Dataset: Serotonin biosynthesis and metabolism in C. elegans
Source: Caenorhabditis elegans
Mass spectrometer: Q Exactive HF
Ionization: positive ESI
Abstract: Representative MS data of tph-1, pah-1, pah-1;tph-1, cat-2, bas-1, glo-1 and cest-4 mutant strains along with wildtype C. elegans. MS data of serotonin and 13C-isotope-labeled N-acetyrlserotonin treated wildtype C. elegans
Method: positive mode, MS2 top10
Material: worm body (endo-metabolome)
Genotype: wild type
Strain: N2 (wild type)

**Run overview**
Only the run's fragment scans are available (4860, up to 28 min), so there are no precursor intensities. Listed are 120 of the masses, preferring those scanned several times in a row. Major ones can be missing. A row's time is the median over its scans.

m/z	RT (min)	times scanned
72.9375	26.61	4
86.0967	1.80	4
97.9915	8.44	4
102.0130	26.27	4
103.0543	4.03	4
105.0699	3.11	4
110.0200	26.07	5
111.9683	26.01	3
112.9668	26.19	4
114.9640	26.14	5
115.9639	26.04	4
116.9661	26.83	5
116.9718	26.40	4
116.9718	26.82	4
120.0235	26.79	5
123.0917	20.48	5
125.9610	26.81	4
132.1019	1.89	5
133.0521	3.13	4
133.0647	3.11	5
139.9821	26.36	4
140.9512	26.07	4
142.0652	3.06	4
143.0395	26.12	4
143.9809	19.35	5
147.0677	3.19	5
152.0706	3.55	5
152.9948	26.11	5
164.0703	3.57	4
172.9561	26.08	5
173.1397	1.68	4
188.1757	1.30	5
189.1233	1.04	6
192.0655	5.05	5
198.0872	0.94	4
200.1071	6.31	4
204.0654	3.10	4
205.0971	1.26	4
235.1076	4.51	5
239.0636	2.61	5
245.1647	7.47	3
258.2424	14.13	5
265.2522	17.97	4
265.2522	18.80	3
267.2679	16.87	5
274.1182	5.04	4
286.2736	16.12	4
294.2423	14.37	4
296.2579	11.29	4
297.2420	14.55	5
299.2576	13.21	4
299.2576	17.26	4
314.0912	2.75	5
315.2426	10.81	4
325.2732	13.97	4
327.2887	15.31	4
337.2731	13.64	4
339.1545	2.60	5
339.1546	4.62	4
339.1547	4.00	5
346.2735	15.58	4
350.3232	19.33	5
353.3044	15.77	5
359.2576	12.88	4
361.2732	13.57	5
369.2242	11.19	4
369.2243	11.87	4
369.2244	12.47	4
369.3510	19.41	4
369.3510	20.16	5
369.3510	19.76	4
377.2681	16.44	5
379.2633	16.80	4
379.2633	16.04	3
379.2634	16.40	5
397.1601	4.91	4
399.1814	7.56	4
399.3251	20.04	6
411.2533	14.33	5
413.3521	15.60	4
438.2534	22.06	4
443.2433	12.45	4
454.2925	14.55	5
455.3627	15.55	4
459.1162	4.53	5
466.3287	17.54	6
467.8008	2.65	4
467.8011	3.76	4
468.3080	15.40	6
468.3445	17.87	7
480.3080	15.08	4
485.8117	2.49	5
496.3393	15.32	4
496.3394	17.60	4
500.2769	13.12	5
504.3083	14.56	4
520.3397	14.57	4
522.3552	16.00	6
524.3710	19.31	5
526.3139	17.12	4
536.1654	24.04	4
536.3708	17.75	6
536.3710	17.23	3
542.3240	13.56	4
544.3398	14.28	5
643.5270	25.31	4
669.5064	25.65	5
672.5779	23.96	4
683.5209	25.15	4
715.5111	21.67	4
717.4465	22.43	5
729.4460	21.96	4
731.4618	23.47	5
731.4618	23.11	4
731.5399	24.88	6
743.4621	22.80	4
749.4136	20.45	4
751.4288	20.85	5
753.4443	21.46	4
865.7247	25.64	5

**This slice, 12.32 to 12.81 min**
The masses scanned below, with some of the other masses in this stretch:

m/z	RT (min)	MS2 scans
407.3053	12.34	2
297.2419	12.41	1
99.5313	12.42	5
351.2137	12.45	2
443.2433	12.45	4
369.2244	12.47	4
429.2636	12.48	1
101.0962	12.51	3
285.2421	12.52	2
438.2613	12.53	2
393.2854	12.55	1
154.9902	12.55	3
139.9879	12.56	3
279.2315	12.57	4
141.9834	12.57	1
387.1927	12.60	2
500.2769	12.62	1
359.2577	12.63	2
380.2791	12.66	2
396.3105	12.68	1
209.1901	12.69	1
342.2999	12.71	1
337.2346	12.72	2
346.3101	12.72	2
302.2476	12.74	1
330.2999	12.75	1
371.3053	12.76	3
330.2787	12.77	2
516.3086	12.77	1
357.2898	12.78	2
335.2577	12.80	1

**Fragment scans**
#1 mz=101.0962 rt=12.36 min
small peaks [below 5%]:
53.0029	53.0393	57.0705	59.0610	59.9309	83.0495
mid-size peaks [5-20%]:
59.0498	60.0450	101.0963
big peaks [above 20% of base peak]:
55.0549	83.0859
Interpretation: C6H13O+; most likely C6H12O as [M+H]+. No structure assigned. Estimated probability 0.89.
Ranked candidates for C6H12O [M+H]+:
0.12 Ethyl isopropyl ketone, CCC(=O)C(C)C
0.03 Methyl isobutyl ketone, CC(=O)CC(C)C
0.85 other
Annotated peaks:
55.0549 C4H7+ (C2H6O lost)
59.0498 C3H7O+ (C3H6 lost)
83.0859 C6H11+ (H2O lost)
101.0963 C6H13O+ precursor

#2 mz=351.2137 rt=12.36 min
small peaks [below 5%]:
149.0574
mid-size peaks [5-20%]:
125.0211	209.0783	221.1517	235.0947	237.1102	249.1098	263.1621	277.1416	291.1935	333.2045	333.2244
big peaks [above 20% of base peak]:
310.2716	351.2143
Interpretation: Composition C18H32NaO5+; not identified further. Another ion of the same compound would help confirm this. Estimated probability 0.91.
Annotated peaks:
125.0211 C4H6NaO3+
149.0574 C7H10NaO2+
209.0783 C9H14NaO4+ (C9H18O lost)
221.1517 C12H22NaO2+ (C6H10O3 lost)
235.0947 C11H16NaO4+ (C7H16O lost)
237.1102 C11H18NaO4+ (C7H14O lost)
249.1098 C12H18NaO4+ (C6H14O lost)
263.1621 C14H24NaO3+ (C4H8O2 lost)
277.1416 C14H22NaO4+ (C4H10O lost)
291.1935 C16H28NaO3+ (C2H4O2 lost)
333.2045 C18H30NaO4+ (H2O lost)
351.2143 C18H32NaO5+ precursor

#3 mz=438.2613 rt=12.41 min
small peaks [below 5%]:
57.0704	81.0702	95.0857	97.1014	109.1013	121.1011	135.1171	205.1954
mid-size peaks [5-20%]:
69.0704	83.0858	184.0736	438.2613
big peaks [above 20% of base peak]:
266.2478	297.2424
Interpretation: Composition C20H41NO7P+; not identified further. Estimated probability 1.00. Class: Glycerophospholipids.
Annotated peaks:
69.0704 C5H9+
81.0702 C6H9+
83.0858 C6H11+
135.1171 C10H15+
184.0736 C5H15NO4P+
266.2478 C17H32NO+ (C3H9O6P lost)
297.2424 C18H33O3+ (C2H8NO4P lost)
438.2613 C20H41NO7P+ precursor

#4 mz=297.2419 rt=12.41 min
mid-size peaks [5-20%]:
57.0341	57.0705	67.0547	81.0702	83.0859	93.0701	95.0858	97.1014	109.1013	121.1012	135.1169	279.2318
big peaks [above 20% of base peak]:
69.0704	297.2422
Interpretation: Composition C18H33O3+; not identified further. Estimated probability 1.00.
Annotated peaks:
57.0341 C3H5O+
57.0705 C4H9+
67.0547 C5H7+
69.0704 C5H9+
81.0702 C6H9+
83.0859 C6H11+
93.0701 C7H9+
95.0858 C7H11+
97.1014 C7H13+
109.1013 C8H13+ (C10H20O3 lost)
121.1012 C9H13+ (C9H20O3 lost)
135.1169 C10H15+ (C8H18O3 lost)
279.2318 C18H31O2+ (H2O lost)
297.2422 C18H33O3+ precursor

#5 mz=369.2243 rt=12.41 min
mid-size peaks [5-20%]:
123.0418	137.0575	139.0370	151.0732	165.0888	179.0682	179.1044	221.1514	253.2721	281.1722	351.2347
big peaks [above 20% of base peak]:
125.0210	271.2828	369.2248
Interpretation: C18H34NaO6+; most likely C18H34O6 as [M+Na]+. No structure assigned. Estimated probability 0.91.
Annotated peaks:
123.0418 C5H8NaO2+
125.0210 C4H6NaO3+
137.0575 C6H10NaO2+
139.0370 C5H8NaO3+
151.0732 C7H12NaO2+
165.0888 C8H14NaO2+
179.0682 C8H12NaO3+ (C10H22O3 lost)
179.1044 C9H16NaO2+ (C9H18O4 lost)
221.1514 C12H22NaO2+ (C6H12O4 lost)
281.1722 C14H26NaO4+ (C4H8O2 lost)
369.2248 C18H34NaO6+ precursor

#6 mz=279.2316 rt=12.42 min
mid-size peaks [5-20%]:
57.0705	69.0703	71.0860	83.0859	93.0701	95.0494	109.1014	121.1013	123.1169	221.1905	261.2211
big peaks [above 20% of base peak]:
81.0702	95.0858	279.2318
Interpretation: Composition C18H31O2+; not identified further. Estimated probability 1.00.
Annotated peaks:
57.0705 C4H9+
69.0703 C5H9+
71.0860 C5H11+
81.0702 C6H9+ (C12H22O2 lost)
83.0859 C6H11+ (C12H20O2 lost)
93.0701 C7H9+ (C11H22O2 lost)
95.0494 C6H7O+ (C12H24O lost)
95.0858 C7H11+ (C11H20O2 lost)
109.1014 C8H13+ (C10H18O2 lost)
121.1013 C9H13+ (C9H18O2 lost)
123.1169 C9H15+ (C9H16O2 lost)
221.1905 C15H25O+ (C3H6O lost)
261.2211 C18H29O+ (H2O lost)
279.2318 C18H31O2+ precursor

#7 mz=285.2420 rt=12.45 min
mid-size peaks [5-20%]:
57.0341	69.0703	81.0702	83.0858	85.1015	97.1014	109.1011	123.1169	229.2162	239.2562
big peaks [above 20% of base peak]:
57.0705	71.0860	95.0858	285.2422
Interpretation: MG 14:0, C17H34O4, [M+H-H2O]+ (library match). (monoacylglycerol).
Annotated peaks:
57.0341 C3H5O+
57.0705 C4H9+
69.0703 C5H9+
71.0860 C5H11+
81.0702 C6H9+
83.0858 C6H11+
85.1015 C6H13+
95.0858 C7H11+ (C10H22O3 lost)
97.1014 C7H13+ (C10H20O3 lost)
109.1011 C8H13+ (C9H20O3 lost)
123.1169 C9H15+ (C8H18O3 lost)
229.2162 C14H29O2+ (C3H4O lost)
285.2422 C17H33O3+ precursor

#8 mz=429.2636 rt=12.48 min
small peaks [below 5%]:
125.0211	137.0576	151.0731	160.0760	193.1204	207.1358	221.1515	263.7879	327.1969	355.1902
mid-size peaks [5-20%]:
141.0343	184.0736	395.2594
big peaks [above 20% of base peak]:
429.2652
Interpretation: Unassigned.

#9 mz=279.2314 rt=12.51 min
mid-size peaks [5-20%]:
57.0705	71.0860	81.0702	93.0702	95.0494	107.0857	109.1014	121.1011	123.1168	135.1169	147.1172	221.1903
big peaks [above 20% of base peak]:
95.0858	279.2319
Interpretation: Composition C18H31O2+; not identified further. Estimated probability 1.00. Class: Fatty Acyls.
Annotated peaks:
57.0705 C4H9+
71.0860 C5H11+
81.0702 C6H9+ (C12H22O2 lost)
93.0702 C7H9+ (C11H22O2 lost)
95.0494 C6H7O+ (C12H24O lost)
95.0858 C7H11+ (C11H20O2 lost)
107.0857 C8H11+ (C10H20O2 lost)
109.1014 C8H13+ (C10H18O2 lost)
121.1011 C9H13+ (C9H18O2 lost)
123.1168 C9H15+ (C9H16O2 lost)
135.1169 C10H15+ (C8H16O2 lost)
147.1172 C11H15+ (C7H16O2 lost)
221.1903 C15H25O+ (C3H6O lost)
279.2319 C18H31O2+ precursor

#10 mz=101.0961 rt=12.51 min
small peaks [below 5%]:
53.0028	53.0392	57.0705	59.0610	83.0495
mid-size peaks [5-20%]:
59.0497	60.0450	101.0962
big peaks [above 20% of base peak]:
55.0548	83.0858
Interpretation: Composition C6H13O+; not identified further. Estimated probability 0.99.
Annotated peaks:
55.0548 C4H7+ (C2H6O lost)
59.0497 C3H7O+ (C3H6 lost)
83.0858 C6H11+ (H2O lost)
101.0962 C6H13O+ precursor

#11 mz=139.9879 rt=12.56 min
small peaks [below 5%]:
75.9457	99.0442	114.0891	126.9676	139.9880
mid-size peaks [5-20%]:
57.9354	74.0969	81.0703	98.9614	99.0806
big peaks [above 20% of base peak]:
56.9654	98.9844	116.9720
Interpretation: Reads as inorganic or metal-containing ion. Estimated probability 0.80.

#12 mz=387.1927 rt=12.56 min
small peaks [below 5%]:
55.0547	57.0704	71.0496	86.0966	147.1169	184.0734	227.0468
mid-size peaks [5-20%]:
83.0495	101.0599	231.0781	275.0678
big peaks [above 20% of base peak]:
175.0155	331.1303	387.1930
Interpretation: Best ion formula, uncertain: C21H27N2O5+. Estimated probability 0.75.
Annotated peaks:
57.0704 C4H9+
71.0496 C4H7O+
83.0495 C5H7O+
101.0599 C5H9O2+
331.1303 C17H19N2O5+ (C4H8 lost)
387.1930 C21H27N2O5+ precursor

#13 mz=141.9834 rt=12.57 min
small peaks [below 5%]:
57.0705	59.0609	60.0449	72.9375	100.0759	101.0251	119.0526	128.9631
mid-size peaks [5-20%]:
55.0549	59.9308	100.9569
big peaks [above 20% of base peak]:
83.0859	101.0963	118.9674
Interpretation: Reads as inorganic or metal-containing ion. Estimated probability 0.80.

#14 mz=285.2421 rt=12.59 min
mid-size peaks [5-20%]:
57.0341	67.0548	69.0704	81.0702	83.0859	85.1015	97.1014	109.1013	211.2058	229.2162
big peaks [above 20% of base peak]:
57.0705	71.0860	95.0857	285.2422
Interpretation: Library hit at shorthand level: MG 14:0 | C17H34O4 | [M+H-H2O]+. Belongs to monoacylglycerol.
Annotated peaks:
57.0341 C3H5O+
57.0705 C4H9+
67.0548 C5H7+
69.0704 C5H9+
71.0860 C5H11+
81.0702 C6H9+
83.0859 C6H11+
85.1015 C6H13+
95.0857 C7H11+ (C10H22O3 lost)
97.1014 C7H13+ (C10H20O3 lost)
109.1013 C8H13+ (C9H20O3 lost)
211.2058 C14H27O+ (C3H6O2 lost)
229.2162 C14H29O2+ (C3H4O lost)
285.2422 C17H33O3+ precursor

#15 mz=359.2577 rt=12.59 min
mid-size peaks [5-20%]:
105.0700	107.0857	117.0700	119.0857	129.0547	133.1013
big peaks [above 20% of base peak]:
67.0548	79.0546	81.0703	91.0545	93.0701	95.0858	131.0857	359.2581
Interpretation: Composition C23H35O3+; not identified further. Estimated probability 1.00.
Annotated peaks:
67.0548 C5H7+
79.0546 C6H7+
81.0703 C6H9+
91.0545 C7H7+
93.0701 C7H9+
95.0858 C7H11+
105.0700 C8H9+
107.0857 C8H11+
117.0700 C9H9+
119.0857 C9H11+
129.0547 C6H9O3+
131.0857 C10H11+
133.1013 C10H13+
359.2581 C23H35O3+ precursor

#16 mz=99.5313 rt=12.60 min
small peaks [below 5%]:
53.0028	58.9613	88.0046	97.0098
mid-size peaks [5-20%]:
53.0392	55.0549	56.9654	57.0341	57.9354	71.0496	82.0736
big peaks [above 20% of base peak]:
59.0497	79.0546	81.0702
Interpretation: Unknown.

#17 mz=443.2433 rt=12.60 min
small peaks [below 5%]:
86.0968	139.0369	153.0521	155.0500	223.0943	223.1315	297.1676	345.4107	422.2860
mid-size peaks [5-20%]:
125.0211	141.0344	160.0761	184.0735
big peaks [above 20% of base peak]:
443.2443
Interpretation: By mass alone: 86.0968 C5H12N+.

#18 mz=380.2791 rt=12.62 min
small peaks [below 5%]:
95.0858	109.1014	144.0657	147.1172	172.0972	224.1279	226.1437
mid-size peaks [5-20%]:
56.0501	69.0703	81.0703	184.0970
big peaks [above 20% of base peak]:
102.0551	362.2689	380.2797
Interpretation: Composition C22H38NO4+; not identified further. Estimated probability 0.99.
Annotated peaks:
56.0501 C3H6N+
69.0703 C5H9+
81.0703 C6H9+
102.0551 C4H8NO2+
184.0970 C9H14NO3+ (C13H24O lost)
362.2689 C22H36NO3+ (H2O lost)
380.2797 C22H38NO4+ precursor

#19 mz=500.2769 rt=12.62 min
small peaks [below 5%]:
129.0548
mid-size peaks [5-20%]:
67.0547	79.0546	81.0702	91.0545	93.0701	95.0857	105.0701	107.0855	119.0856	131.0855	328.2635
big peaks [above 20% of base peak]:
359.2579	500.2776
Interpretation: Fragments are those of a lysophosphatidylethanolamine. Mass fits LPE 20:5, C25H42NO7P, as [M+H]+. The chain is known only by its carbons and double bonds.
Annotated peaks:
67.0547 C5H7+
79.0546 C6H7+
81.0702 C6H9+
91.0545 C7H7+
93.0701 C7H9+
95.0857 C7H11+
105.0701 C8H9+
107.0855 C8H11+
119.0856 C9H11+
129.0548 C6H9O3+
131.0855 C10H11+
328.2635 C22H34NO+ (C3H9O6P lost)
359.2579 C23H35O3+ (C2H8NO4P lost)
500.2776 C25H43NO7P+ precursor

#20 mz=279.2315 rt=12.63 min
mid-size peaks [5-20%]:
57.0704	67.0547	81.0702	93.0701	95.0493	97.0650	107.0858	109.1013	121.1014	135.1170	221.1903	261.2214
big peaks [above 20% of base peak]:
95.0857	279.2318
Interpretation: Composition C18H31O2+; not identified further. Estimated probability 1.00. Class: Fatty Acyls.
Annotated peaks:
57.0704 C4H9+
67.0547 C5H7+
81.0702 C6H9+ (C12H22O2 lost)
93.0701 C7H9+ (C11H22O2 lost)
95.0493 C6H7O+ (C12H24O lost)
95.0857 C7H11+ (C11H20O2 lost)
97.0650 C6H9O+ (C12H22O lost)
107.0858 C8H11+ (C10H20O2 lost)
109.1013 C8H13+ (C10H18O2 lost)
121.1014 C9H13+ (C9H18O2 lost)
135.1170 C10H15+ (C8H16O2 lost)
221.1903 C15H25O+ (C3H6O lost)
261.2214 C18H29O+ (H2O lost)
279.2318 C18H31O2+ precursor

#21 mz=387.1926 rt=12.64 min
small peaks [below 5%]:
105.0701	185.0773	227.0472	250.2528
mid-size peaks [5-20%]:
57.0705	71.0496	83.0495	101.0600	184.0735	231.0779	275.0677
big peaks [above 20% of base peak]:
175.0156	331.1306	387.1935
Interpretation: Best ion formula, uncertain: C21H27N2O5+. Estimated probability 0.75.
Annotated peaks:
57.0705 C4H9+
71.0496 C4H7O+
83.0495 C5H7O+
101.0600 C5H9O2+
275.0677 C13H11N2O5+ (C8H16 lost)
331.1306 C17H19N2O5+ (C4H8 lost)
387.1935 C21H27N2O5+ precursor

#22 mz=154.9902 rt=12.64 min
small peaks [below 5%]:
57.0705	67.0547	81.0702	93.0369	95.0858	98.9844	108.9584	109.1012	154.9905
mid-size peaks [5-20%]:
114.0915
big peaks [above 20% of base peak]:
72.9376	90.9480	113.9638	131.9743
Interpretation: Reads as inorganic or metal-containing ion. Estimated probability 0.80.

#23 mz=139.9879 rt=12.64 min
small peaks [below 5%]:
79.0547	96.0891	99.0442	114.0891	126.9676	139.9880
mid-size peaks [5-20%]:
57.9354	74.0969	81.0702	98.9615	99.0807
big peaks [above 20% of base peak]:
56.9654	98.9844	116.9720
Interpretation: Reads as inorganic or metal-containing ion. Estimated probability 0.80.

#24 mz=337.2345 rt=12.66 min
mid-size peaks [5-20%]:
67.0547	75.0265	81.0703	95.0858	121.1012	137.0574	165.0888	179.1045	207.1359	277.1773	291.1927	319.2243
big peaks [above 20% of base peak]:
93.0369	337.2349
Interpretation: Best ion formula, uncertain: C18H34NaO4+. Estimated probability 0.51.
Annotated peaks:
67.0547 C5H7+
81.0703 C6H9+
95.0858 C7H11+
121.1012 C9H13+
137.0574 C6H10NaO2+
165.0888 C8H14NaO2+ (C10H20O2 lost)
179.1045 C9H16NaO2+ (C9H18O2 lost)
207.1359 C11H20NaO2+ (C7H14O2 lost)
277.1773 C15H26NaO3+ (C3H8O lost)
291.1927 C16H28NaO3+ (C2H6O lost)
319.2243 C18H32NaO3+ (H2O lost)
337.2349 C18H34NaO4+ precursor

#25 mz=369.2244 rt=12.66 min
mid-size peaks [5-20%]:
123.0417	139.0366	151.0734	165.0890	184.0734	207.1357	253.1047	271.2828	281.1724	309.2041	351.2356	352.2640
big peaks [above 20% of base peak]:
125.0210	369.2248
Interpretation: Best ion formula, uncertain: C18H34NaO6+. Estimated probability 0.84.
Ranked candidates for C18H34O6 [M+Na]+:
0.28 Sorbitan monolaurate, CCCCCCCCCCCC(=O)OCC(O)C1OCC(O)C1O
0.06 1,1,2-tributoxyethyl 3-oxobutanoate, CCCCOCC(OCCCC)(OCCCC)OC(=O)CC(C)=O
0.03 ascr#20, CC(CCCCCCCCCC(=O)O)OC1OC(C)C(O)CC1O
0.63 other
Annotated peaks:
123.0417 C5H8NaO2+
125.0210 C4H6NaO3+
139.0366 C5H8NaO3+
151.0734 C7H12NaO2+
165.0890 C8H14NaO2+
207.1357 C11H20NaO2+ (C7H14O4 lost)
253.1047 C11H18NaO5+ (C7H16O lost)
281.1724 C14H26NaO4+ (C4H8O2 lost)
309.2041 C16H30NaO4+ (C2H4O2 lost)
369.2248 C18H34NaO6+ precursor

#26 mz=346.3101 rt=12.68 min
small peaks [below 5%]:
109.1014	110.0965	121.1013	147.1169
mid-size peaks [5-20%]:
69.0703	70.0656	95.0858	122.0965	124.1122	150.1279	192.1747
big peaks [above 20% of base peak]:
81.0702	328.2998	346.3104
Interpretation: C23H40NO+; most likely C23H39NO as [M+H]+. No structure assigned. Estimated probability 0.92.
Annotated peaks:
69.0703 C5H9+
70.0656 C4H8N+
81.0702 C6H9+
95.0858 C7H11+
122.0965 C8H12N+
124.1122 C8H14N+
150.1279 C10H16N+ (C13H24O lost)
192.1747 C13H22N+ (C10H18O lost)
328.2998 C23H38N+ (H2O lost)
346.3104 C23H40NO+ precursor

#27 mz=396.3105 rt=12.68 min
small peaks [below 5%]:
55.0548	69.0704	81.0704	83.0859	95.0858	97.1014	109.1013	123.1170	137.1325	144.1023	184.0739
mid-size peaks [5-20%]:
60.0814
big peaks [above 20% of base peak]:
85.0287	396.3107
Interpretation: Composition C23H42NO4+; not identified further. Estimated probability 1.00. Class: Fatty Acyls.
Annotated peaks:
60.0814 C3H10N+
69.0704 C5H9+
85.0287 C4H5O2+
97.1014 C7H13+
396.3107 C23H42NO4+ precursor

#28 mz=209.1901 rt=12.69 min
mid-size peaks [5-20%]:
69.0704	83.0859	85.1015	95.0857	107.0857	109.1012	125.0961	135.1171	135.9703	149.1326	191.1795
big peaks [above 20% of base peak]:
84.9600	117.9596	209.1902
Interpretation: Composition C14H25O+; not identified further. Estimated probability 1.00.
Annotated peaks:
69.0704 C5H9+ (C9H16O lost)
83.0859 C6H11+ (C8H14O lost)
85.1015 C6H13+ (C8H12O lost)
95.0857 C7H11+ (C7H14O lost)
107.0857 C8H11+ (C6H14O lost)
109.1012 C8H13+ (C6H12O lost)
125.0961 C8H13O+ (C6H12 lost)
135.1171 C10H15+ (C4H10O lost)
149.1326 C11H17+ (C3H8O lost)
191.1795 C14H23+ (H2O lost)
209.1902 C14H25O+ precursor

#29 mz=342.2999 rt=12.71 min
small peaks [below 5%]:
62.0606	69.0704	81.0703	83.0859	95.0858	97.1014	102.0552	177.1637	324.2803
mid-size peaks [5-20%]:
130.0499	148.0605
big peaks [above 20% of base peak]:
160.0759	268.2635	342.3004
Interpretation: Composition C20H40NO3+; not identified further. Estimated probability 0.95.
Annotated peaks:
62.0606 C2H8NO+
81.0703 C6H9+
95.0858 C7H11+
102.0552 C4H8NO2+
130.0499 C5H8NO3+
177.1637 C13H21+
268.2635 C17H34NO+ (C3H6O2 lost)
342.3004 C20H40NO3+ precursor

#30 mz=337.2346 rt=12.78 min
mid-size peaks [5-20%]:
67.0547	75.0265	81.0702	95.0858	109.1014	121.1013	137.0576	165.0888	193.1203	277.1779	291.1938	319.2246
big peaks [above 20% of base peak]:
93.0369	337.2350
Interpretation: Best ion formula, uncertain: C18H34NaO4+. Estimated probability 0.51.
Annotated peaks:
67.0547 C5H7+
81.0702 C6H9+
95.0858 C7H11+
109.1014 C8H13+
121.1013 C9H13+
137.0576 C6H10NaO2+
165.0888 C8H14NaO2+ (C10H20O2 lost)
193.1203 C10H18NaO2+ (C8H16O2 lost)
277.1779 C15H26NaO3+ (C3H8O lost)
291.1938 C16H28NaO3+ (C2H6O lost)
319.2246 C18H32NaO3+ (H2O lost)
337.2350 C18H34NaO4+ precursor

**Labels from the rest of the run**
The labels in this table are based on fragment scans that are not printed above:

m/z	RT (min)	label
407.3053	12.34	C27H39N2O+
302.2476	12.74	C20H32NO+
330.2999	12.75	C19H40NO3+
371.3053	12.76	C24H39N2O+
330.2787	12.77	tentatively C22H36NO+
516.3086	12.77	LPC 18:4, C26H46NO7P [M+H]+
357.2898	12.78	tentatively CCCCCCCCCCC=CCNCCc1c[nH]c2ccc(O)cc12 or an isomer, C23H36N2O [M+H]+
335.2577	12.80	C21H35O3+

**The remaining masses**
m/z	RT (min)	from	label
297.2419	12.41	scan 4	C18H33O3+
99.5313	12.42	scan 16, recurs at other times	unknown (perhaps background, or a peak's tail)
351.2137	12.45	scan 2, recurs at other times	probably C18H32NaO5+ (perhaps background, or a peak's tail)
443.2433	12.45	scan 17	unknown
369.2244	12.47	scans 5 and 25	probably C18H34O6 [M+Na]+
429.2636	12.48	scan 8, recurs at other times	unknown (perhaps background, or a peak's tail)
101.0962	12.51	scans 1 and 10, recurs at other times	probably C6H12O [M+H]+ (perhaps background, or a peak's tail)
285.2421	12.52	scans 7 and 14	putatively MG 14:0, C17H34O4 [M+H-H2O]+
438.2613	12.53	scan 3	C20H41NO7P+
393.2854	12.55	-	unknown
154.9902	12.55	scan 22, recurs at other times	probably an inorganic or metal-containing ion (perhaps background, or a peak's tail)
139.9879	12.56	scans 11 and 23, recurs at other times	probably an inorganic or metal-containing ion (perhaps background, or a peak's tail)
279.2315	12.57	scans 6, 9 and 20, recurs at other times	C18H31O2+ (perhaps background, or a peak's tail)
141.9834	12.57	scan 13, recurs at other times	probably an inorganic or metal-containing ion (perhaps background, or a peak's tail)
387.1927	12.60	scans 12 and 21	tentatively C21H27N2O5+
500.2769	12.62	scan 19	LPE 20:5, C25H42NO7P [M+H]+
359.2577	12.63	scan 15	C23H35O3+
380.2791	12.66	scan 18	C22H38NO4+
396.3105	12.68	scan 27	C23H42NO4+
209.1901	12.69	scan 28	C14H25O+
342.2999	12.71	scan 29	C20H40NO3+
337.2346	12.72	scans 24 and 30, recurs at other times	tentatively C18H34NaO4+ (perhaps background, or a peak's tail)
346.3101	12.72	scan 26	probably C23H39NO [M+H]+